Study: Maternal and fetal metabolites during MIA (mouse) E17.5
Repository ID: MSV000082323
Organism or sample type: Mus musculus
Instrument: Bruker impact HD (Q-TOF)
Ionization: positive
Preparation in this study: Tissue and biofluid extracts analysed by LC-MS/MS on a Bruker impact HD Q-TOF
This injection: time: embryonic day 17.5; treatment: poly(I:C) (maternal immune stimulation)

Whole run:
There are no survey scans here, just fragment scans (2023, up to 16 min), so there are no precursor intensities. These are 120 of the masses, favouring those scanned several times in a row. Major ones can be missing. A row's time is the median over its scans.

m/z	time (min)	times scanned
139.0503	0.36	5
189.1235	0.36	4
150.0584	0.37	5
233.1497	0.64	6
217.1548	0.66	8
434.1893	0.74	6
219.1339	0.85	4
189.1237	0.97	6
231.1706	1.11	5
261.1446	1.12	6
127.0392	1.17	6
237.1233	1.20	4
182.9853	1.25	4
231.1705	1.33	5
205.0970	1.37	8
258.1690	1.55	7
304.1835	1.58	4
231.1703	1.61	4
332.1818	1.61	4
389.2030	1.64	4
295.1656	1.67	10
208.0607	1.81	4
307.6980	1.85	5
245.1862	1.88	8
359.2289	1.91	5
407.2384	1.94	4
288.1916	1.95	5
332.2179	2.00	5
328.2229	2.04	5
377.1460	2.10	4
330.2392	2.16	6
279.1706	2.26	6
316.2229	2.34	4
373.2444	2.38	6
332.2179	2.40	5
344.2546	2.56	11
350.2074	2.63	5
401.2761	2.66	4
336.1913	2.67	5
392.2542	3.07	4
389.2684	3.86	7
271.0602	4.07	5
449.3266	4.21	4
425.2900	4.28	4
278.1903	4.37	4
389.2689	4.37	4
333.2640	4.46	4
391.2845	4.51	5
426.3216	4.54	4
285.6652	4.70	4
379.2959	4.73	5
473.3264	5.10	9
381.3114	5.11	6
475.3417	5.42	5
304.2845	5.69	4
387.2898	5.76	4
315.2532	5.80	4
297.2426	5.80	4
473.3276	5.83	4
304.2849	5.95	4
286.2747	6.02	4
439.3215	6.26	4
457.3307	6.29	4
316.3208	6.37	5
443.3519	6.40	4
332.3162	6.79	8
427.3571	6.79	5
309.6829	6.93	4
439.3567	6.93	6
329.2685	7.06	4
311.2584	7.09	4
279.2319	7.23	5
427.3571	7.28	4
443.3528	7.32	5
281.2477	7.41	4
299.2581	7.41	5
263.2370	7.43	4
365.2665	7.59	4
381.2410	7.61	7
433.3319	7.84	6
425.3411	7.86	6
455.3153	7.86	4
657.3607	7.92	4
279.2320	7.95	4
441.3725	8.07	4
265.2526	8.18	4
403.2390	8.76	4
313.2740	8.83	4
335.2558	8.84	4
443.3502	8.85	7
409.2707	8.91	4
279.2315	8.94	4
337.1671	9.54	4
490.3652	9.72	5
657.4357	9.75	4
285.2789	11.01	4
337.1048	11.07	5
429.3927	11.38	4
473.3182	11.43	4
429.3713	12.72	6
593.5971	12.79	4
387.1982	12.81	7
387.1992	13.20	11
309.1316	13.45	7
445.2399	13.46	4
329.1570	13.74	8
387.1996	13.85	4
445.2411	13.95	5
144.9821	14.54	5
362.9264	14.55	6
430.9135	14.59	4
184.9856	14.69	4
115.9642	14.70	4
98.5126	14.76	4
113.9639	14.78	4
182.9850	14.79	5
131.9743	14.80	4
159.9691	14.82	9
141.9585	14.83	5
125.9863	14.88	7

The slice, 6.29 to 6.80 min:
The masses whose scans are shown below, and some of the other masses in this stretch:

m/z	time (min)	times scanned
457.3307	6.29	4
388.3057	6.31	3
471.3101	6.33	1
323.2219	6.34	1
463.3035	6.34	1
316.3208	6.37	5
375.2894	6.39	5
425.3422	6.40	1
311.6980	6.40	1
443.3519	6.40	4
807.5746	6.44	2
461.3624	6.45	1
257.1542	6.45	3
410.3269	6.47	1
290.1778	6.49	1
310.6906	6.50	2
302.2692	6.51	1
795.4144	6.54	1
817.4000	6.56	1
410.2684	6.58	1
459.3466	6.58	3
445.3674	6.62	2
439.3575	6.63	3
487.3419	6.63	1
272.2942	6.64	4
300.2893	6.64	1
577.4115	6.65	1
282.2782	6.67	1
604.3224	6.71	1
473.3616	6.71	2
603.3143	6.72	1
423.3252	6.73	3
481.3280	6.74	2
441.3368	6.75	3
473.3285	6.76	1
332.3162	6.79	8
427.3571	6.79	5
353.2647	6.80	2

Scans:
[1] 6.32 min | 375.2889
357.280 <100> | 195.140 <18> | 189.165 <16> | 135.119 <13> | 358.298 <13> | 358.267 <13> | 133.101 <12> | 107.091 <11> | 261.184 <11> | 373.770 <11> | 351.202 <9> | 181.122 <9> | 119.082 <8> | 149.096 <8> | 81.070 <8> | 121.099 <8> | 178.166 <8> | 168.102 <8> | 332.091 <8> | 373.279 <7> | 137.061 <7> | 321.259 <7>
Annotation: Ion formula C24H39O3+; adduct and structure open. (p = 1.00).
Peak formulas, by exact mass:
81.070 = C6H9+
133.101 = C10H13+
137.061 = C8H9O2+
149.096 = C10H13O+
181.122 = C11H17O2+ (C13H22O lost)
189.165 = C14H21+ (C10H18O3 lost)
261.184 = C17H25O2+ (C7H14O lost)
321.259 = C24H33+ (3 H2O lost)
357.280 = C24H37O2+ (H2O lost)

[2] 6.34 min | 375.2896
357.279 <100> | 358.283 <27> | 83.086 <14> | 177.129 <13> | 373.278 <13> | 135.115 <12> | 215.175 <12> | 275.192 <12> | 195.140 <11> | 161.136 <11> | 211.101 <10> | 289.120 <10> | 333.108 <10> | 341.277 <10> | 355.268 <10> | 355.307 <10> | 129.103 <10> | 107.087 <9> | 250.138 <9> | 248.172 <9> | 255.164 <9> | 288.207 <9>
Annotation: Ion formula C24H39O3+; adduct and structure open. (p = 1.00).
Peak formulas, by exact mass:
83.086 = C6H11+
177.129 = C12H17O+ (C12H22O2 lost)
357.279 = C24H37O2+ (H2O lost)

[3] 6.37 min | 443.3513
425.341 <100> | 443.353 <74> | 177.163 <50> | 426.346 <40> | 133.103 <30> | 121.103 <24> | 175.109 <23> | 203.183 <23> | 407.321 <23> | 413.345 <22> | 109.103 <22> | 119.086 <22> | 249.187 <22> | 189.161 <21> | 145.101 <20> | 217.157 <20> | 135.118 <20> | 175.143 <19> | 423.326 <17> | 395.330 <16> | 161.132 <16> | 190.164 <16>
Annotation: Ion formula C29H47O3+; adduct and structure open. (p = 1.00).
Peak formulas, by exact mass:
119.086 = C9H11+
135.118 = C10H15+
145.101 = C11H13+
161.132 = C12H17+
177.163 = C13H21+
217.157 = C15H21O+
249.187 = C16H25O2+ (C13H22O lost)
395.330 = C28H43O+ (CH4O2 lost)
425.341 = C29H45O2+ (H2O lost)
443.353 = C29H47O3+ precursor

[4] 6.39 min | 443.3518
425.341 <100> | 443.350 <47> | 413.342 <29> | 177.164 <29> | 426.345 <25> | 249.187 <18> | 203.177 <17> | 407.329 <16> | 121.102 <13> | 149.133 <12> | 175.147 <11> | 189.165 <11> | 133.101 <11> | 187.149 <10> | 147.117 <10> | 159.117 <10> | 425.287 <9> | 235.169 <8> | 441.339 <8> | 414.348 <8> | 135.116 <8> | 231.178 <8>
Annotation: Ion formula C29H47O3+; adduct and structure open. (p = 1.00).
Peak formulas, by exact mass:
121.102 = C9H13+
133.101 = C10H13+
147.117 = C11H15+
149.133 = C11H17+
159.117 = C12H15+
175.147 = C13H19+
177.164 = C13H21+
187.149 = C14H19+
189.165 = C14H21+
235.169 = C15H23O2+
249.187 = C16H25O2+ (C13H22O lost)
407.329 = C29H43O+ (2 H2O lost)
413.342 = C28H45O2+ (CH2O lost)
425.341 = C29H45O2+ (H2O lost)
443.350 = C29H47O3+ precursor

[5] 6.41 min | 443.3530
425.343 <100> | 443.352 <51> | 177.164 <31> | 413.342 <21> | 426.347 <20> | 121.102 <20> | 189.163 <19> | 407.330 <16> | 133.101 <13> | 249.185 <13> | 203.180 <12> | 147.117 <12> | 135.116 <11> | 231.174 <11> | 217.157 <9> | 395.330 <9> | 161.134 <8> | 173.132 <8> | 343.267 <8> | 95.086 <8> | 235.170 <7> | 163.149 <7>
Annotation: Ion formula C29H47O3+; adduct and structure open. (p = 1.00).
Peak formulas, by exact mass:
95.086 = C7H11+
121.102 = C9H13+
133.101 = C10H13+
135.116 = C10H15+
147.117 = C11H15+
163.149 = C12H19+
173.132 = C13H17+
177.164 = C13H21+
189.163 = C14H21+
203.180 = C15H23+
231.174 = C16H23O+
235.170 = C15H23O2+
249.185 = C16H25O2+ (C13H22O lost)
395.330 = C28H43O+ (CH4O2 lost)
407.330 = C29H43O+ (2 H2O lost)
413.342 = C28H45O2+ (CH2O lost)
425.343 = C29H45O2+ (H2O lost)
443.352 = C29H47O3+ precursor

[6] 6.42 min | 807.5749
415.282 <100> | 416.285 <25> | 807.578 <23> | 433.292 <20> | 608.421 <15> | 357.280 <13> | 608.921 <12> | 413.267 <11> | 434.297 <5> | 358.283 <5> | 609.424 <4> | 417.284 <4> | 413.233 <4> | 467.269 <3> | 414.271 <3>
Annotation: Ion formula C48H80NaO8+; adduct and structure open. (p = 1.00).
Peak formulas, by exact mass:
357.280 = C24H37O2+
807.578 = C48H80NaO8+ precursor

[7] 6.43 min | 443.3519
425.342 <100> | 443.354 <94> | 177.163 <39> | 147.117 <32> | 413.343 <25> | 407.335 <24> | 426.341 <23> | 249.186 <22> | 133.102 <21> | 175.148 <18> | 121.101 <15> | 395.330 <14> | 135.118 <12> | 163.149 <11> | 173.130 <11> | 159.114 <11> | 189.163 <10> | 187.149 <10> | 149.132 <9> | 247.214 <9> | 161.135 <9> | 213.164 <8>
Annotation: Ion formula C29H47O3+; adduct and structure open. (p = 1.00).
Peak formulas, by exact mass:
121.101 = C9H13+
133.102 = C10H13+
135.118 = C10H15+
147.117 = C11H15+
149.132 = C11H17+
163.149 = C12H19+
175.148 = C13H19+
177.163 = C13H21+
187.149 = C14H19+
189.163 = C14H21+
213.164 = C16H21+
249.186 = C16H25O2+ (C13H22O lost)
395.330 = C28H43O+ (CH4O2 lost)
413.343 = C28H45O2+ (CH2O lost)
425.342 = C29H45O2+ (H2O lost)
443.354 = C29H47O3+ precursor

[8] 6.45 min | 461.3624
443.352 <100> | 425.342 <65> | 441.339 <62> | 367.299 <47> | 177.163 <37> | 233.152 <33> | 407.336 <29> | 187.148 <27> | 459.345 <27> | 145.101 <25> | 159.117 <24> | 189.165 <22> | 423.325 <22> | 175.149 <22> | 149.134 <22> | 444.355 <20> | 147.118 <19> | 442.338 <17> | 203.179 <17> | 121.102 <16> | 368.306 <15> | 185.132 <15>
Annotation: Ion formula C29H49O4+; adduct and structure open. (p = 1.00).
Peak formulas, by exact mass:
121.102 = C9H13+
145.101 = C11H13+
149.134 = C11H17+
159.117 = C12H15+
175.149 = C13H19+
177.163 = C13H21+
185.132 = C14H17+
187.148 = C14H19+
189.165 = C14H21+
203.179 = C15H23+
233.152 = C15H21O2+
367.299 = C26H39O+
425.342 = C29H45O2+ (2 H2O lost)
443.352 = C29H47O3+ (H2O lost)

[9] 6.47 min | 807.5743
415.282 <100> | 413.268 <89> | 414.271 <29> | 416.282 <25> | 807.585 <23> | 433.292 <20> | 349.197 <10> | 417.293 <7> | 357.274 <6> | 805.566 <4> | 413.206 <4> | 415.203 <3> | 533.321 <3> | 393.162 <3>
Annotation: Ion formula C48H80NaO8+; adduct and structure open. (p = 1.00)

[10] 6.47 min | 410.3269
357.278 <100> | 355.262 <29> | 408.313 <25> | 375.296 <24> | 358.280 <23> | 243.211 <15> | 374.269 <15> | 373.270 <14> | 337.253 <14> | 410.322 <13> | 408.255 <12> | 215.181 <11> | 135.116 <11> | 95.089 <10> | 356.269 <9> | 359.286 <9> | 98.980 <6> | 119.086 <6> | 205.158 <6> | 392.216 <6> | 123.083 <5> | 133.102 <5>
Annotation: [M+NH4]+ of C24H40O4; probably ChenoDeoxyCholic acid, CC(CCC(=O)O)C1CCC2C3C(O)CC4CC(O)CCC4(C)C3CCC12C or a near isomer.

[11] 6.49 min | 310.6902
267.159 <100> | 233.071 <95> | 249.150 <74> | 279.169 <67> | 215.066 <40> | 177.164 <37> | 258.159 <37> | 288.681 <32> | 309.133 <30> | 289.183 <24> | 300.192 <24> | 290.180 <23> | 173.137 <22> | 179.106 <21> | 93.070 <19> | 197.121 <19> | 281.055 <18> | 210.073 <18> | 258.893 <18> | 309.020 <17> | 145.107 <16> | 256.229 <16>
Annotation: Fragments with one fitting formula: 93.070 C7H9+. Formula: undetermined. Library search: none.

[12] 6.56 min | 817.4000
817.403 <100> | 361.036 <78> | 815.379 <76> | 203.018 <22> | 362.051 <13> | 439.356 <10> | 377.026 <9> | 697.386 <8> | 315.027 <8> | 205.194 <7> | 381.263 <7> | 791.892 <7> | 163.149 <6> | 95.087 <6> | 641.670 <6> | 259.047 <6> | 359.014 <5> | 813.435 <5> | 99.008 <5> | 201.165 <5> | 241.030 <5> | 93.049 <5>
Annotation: [M+Na]+ of C41H62O15; a weak lead is Betavulgaroside IV, CC1(C)CCC2(C(=O)O)CCC3(C)C(=CCC4C5(C)CCC(OC6OC(C(=O)O)C(O)C(OC(OCC(=O)O)C(O)C(=O)O)C6O)C(C)(C)C5CCC43C)C2C1 or something close to it. This ion alone may not settle the call. (p = 0.57).
Peak formulas, by exact mass:
99.008 = C4H3O3+
163.149 = C12H19+
201.165 = C15H21+
259.047 = C10H11O8+
697.386 = C36H57O13+ (C5H5NaO2 lost)
817.403 = C41H62NaO15+ precursor

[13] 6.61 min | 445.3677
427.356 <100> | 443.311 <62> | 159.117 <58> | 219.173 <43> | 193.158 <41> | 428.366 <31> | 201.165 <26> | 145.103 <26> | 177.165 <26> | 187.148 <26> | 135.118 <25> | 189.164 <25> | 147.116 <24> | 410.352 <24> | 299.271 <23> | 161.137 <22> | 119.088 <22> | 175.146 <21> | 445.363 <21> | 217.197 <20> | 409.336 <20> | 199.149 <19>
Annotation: Ion formula C29H49O3+; adduct and structure open. (p = 0.99).
Peak formulas, by exact mass:
135.118 = C10H15+
147.116 = C11H15+
159.117 = C12H15+
177.165 = C13H21+
187.148 = C14H19+
189.164 = C14H21+
193.158 = C13H21O+
199.149 = C15H19+
201.165 = C15H21+
217.197 = C16H25+
299.271 = C22H35+ (C7H14O3 lost)
427.356 = C29H47O2+ (H2O lost)

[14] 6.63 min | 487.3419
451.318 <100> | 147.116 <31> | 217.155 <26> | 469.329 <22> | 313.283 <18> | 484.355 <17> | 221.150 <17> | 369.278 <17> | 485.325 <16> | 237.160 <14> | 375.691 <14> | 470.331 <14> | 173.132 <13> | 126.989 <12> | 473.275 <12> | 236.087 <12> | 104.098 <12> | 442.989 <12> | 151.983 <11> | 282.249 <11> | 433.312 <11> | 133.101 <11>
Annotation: Ion formula C30H47O5+; adduct and structure open.

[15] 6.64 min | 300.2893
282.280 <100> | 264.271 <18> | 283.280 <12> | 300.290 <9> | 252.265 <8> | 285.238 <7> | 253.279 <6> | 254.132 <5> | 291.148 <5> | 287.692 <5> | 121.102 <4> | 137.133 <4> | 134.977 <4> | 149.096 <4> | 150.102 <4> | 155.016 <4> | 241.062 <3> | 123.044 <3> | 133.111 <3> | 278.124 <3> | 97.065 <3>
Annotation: Ion C18H38NO2+, likely [M+H]+ of C18H37NO2; structure open. (p = 0.83).
Peak formulas, by exact mass:
121.102 = C9H13+
137.133 = C10H17+
264.271 = C18H34N+ (2 H2O lost)
282.280 = C18H36NO+ (H2O lost)
300.290 = C18H38NO2+ precursor

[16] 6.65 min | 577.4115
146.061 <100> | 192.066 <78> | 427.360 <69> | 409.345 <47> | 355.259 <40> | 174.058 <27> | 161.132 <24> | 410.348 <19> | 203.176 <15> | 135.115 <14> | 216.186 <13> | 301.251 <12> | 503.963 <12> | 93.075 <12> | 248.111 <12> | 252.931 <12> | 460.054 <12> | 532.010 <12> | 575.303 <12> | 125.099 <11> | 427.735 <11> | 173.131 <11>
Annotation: Ion formula C34H57O7+; adduct and structure open. A better scan would help confirm this. Much of the strong signal is not assigned to this ion.

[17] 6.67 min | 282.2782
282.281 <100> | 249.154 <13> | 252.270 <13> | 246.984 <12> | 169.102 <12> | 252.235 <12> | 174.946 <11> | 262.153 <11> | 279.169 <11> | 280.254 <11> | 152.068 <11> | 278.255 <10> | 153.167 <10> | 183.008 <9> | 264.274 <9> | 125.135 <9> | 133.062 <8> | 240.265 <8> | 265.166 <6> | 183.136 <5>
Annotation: Ion formula C18H36NO+; adduct and structure open. A better scan would help confirm this.

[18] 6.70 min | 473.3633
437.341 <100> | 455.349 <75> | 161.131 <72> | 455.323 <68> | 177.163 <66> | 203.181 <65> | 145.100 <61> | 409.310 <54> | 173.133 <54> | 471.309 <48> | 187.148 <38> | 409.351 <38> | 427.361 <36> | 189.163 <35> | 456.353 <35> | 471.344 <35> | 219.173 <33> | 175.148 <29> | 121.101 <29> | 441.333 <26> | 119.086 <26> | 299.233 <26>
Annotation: Ion formula C30H49O4+; adduct and structure open. (p = 1.00).
Peak formulas, by exact mass:
119.086 = C9H11+
121.101 = C9H13+
145.100 = C11H13+
161.131 = C12H17+
173.133 = C13H17+
175.148 = C13H19+
177.163 = C13H21+
187.148 = C14H19+
189.163 = C14H21+
203.181 = C15H23+
409.310 = C28H41O2+
427.361 = C29H47O2+ (CH2O2 lost)
437.341 = C30H45O2+ (2 H2O lost)
455.349 = C30H47O3+ (H2O lost)

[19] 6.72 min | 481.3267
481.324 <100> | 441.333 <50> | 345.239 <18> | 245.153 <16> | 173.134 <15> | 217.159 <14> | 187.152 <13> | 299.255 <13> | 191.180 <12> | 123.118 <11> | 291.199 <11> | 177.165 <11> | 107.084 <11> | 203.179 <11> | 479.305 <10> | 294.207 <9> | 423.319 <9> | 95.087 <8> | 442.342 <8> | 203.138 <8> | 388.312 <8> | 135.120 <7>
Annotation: Fragments with one fitting formula: 173.134 C13H17+, 123.118 C9H15+, 95.087 C7H11+. Formula: undetermined. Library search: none.

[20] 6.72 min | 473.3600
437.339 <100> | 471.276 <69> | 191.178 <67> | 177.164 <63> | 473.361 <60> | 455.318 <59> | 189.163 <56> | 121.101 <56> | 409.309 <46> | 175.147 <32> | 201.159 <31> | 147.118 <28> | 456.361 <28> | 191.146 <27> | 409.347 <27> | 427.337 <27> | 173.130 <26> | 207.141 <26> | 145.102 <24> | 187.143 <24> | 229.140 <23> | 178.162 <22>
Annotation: Tentative composition C30H49O4+. Much of the strong signal is not assigned to this ion.

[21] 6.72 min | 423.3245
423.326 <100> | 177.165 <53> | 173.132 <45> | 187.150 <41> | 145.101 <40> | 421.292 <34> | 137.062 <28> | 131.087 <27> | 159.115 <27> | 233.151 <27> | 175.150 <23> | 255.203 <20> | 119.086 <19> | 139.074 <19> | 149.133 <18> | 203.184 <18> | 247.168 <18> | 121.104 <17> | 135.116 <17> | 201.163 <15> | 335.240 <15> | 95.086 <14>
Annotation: Tentative composition C29H43O2+.

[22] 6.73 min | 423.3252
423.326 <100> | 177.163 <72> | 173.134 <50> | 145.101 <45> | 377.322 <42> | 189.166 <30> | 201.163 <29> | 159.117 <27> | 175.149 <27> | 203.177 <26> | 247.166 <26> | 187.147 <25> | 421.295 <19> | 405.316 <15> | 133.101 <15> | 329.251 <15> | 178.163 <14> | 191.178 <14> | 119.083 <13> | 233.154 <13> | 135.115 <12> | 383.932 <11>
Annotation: Ion formula C29H43O2+; adduct and structure open. (p = 0.98).
Peak formulas, by exact mass:
133.101 = C10H13+
145.101 = C11H13+
159.117 = C12H15+
175.149 = C13H19+
177.163 = C13H21+
187.147 = C14H19+
201.163 = C15H21+
233.154 = C15H21O2+ (C14H22 lost)
329.251 = C22H33O2+ (C7H10 lost)
377.322 = C28H41+ (CH2O2 lost)
405.316 = C29H41O+ (H2O lost)
423.326 = C29H43O2+ precursor

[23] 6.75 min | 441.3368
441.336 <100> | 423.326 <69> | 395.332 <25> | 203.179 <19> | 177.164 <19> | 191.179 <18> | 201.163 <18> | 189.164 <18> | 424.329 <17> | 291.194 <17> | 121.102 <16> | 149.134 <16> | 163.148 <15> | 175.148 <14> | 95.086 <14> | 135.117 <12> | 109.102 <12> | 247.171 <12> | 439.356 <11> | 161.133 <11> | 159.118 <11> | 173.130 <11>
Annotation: Ion formula C29H45O3+; adduct and structure open. (p = 1.00).
Peak formulas, by exact mass:
95.086 = C7H11+
109.102 = C8H13+
121.102 = C9H13+
135.117 = C10H15+
149.134 = C11H17+
159.118 = C12H15+
161.133 = C12H17+
163.148 = C12H19+
175.148 = C13H19+
177.164 = C13H21+
189.164 = C14H21+
191.179 = C14H23+
201.163 = C15H21+
203.179 = C15H23+
247.171 = C16H23O2+ (C13H22O lost)
291.194 = C18H27O3+ (C11H18 lost)
395.332 = C28H43O+ (CH2O2 lost)
423.326 = C29H43O2+ (H2O lost)
441.336 = C29H45O3+ precursor

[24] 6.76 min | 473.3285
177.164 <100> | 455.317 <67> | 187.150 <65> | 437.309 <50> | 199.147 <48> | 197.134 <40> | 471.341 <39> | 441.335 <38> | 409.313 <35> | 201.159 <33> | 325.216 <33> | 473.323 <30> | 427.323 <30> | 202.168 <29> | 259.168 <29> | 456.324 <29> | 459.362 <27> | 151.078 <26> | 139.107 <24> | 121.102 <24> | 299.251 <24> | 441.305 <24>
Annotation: Tentative composition C29H45O5+. (p = 0.84).
Peak formulas, by exact mass:
121.102 = C9H13+
177.164 = C13H21+
187.150 = C14H19+
197.134 = C15H17+
199.147 = C15H19+
259.168 = C17H23O2+
325.216 = C22H29O2+ (C7H16O3 lost)
409.313 = C28H41O2+ (CH2O2 + H2O lost)
427.323 = C28H43O3+ (CH2O2 lost)
437.309 = C29H41O3+ (2 H2O lost)
455.317 = C29H43O4+ (H2O lost)
473.323 = C29H45O5+ precursor

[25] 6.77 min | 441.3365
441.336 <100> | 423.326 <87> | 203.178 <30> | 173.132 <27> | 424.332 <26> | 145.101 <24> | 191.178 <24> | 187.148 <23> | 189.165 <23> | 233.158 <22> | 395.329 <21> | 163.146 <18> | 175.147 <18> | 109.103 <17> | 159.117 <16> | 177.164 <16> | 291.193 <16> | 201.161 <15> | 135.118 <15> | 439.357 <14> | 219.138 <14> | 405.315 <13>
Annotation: Ion formula C29H45O3+; adduct and structure open. (p = 1.00).
Peak formulas, by exact mass:
145.101 = C11H13+
159.117 = C12H15+
173.132 = C13H17+
177.164 = C13H21+
187.148 = C14H19+
189.165 = C14H21+
191.178 = C14H23+
219.138 = C14H19O2+
395.329 = C28H43O+ (CH2O2 lost)
405.315 = C29H41O+ (2 H2O lost)
423.326 = C29H43O2+ (H2O lost)
441.336 = C29H45O3+ precursor

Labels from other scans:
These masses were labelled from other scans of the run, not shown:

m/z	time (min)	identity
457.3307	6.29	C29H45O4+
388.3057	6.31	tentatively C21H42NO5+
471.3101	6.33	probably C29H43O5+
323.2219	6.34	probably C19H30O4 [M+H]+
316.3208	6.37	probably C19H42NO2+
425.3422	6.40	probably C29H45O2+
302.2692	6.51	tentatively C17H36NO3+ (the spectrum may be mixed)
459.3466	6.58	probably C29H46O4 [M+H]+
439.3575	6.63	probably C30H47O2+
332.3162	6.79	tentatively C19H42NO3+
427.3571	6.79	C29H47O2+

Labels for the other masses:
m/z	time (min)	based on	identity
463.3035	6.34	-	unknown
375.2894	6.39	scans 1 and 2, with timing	probably [M+H-H2O]+ of the molecule that gives 410.3269 (likely ChenoDeoxyCholic acid or an isomer)
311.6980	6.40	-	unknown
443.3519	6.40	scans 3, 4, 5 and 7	C29H47O3+
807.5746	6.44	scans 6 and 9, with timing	probably [2M+Na]+ of the molecule that gives 410.3269 (likely ChenoDeoxyCholic acid or an isomer)
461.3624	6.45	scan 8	C29H49O4+
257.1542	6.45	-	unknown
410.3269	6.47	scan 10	likely ChenoDeoxyCholic acid or an isomer, C24H40O4 [M+NH4]+
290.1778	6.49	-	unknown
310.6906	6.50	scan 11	unknown
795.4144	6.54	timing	probably [M+H]+ of the molecule that gives 817.4000 (tentatively Betavulgaroside IV or an isomer)
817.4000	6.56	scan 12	tentatively Betavulgaroside IV or an isomer, C41H62O15 [M+Na]+
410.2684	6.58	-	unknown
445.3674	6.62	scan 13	C29H49O3+
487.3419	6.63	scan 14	probably C30H47O5+
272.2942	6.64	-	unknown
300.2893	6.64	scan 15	probably C18H37NO2 [M+H]+
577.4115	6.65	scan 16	probably C34H57O7+ (the spectrum may be mixed)
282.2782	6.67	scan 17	probably C18H36NO+
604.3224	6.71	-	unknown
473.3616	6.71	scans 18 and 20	C30H49O4+
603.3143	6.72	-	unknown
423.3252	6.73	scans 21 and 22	tentatively C29H43O2+
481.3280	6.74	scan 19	unknown
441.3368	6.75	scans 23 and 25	C29H45O3+
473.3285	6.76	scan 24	tentatively C29H45O5+
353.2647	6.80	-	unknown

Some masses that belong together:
- At 6.47 min, 3 masses probably come from one molecule, likely ChenoDeoxyCholic acid or an isomer (C24H40O4): 410.3269 [M+NH4]+, 375.2894 [M+H-H2O]+ and 807.5746 [2M+Na]+.
- At 6.56 min, 2 masses probably come from one molecule, tentatively Betavulgaroside IV or an isomer (C41H62O15): 817.4000 [M+Na]+ and 795.4144 [M+H]+.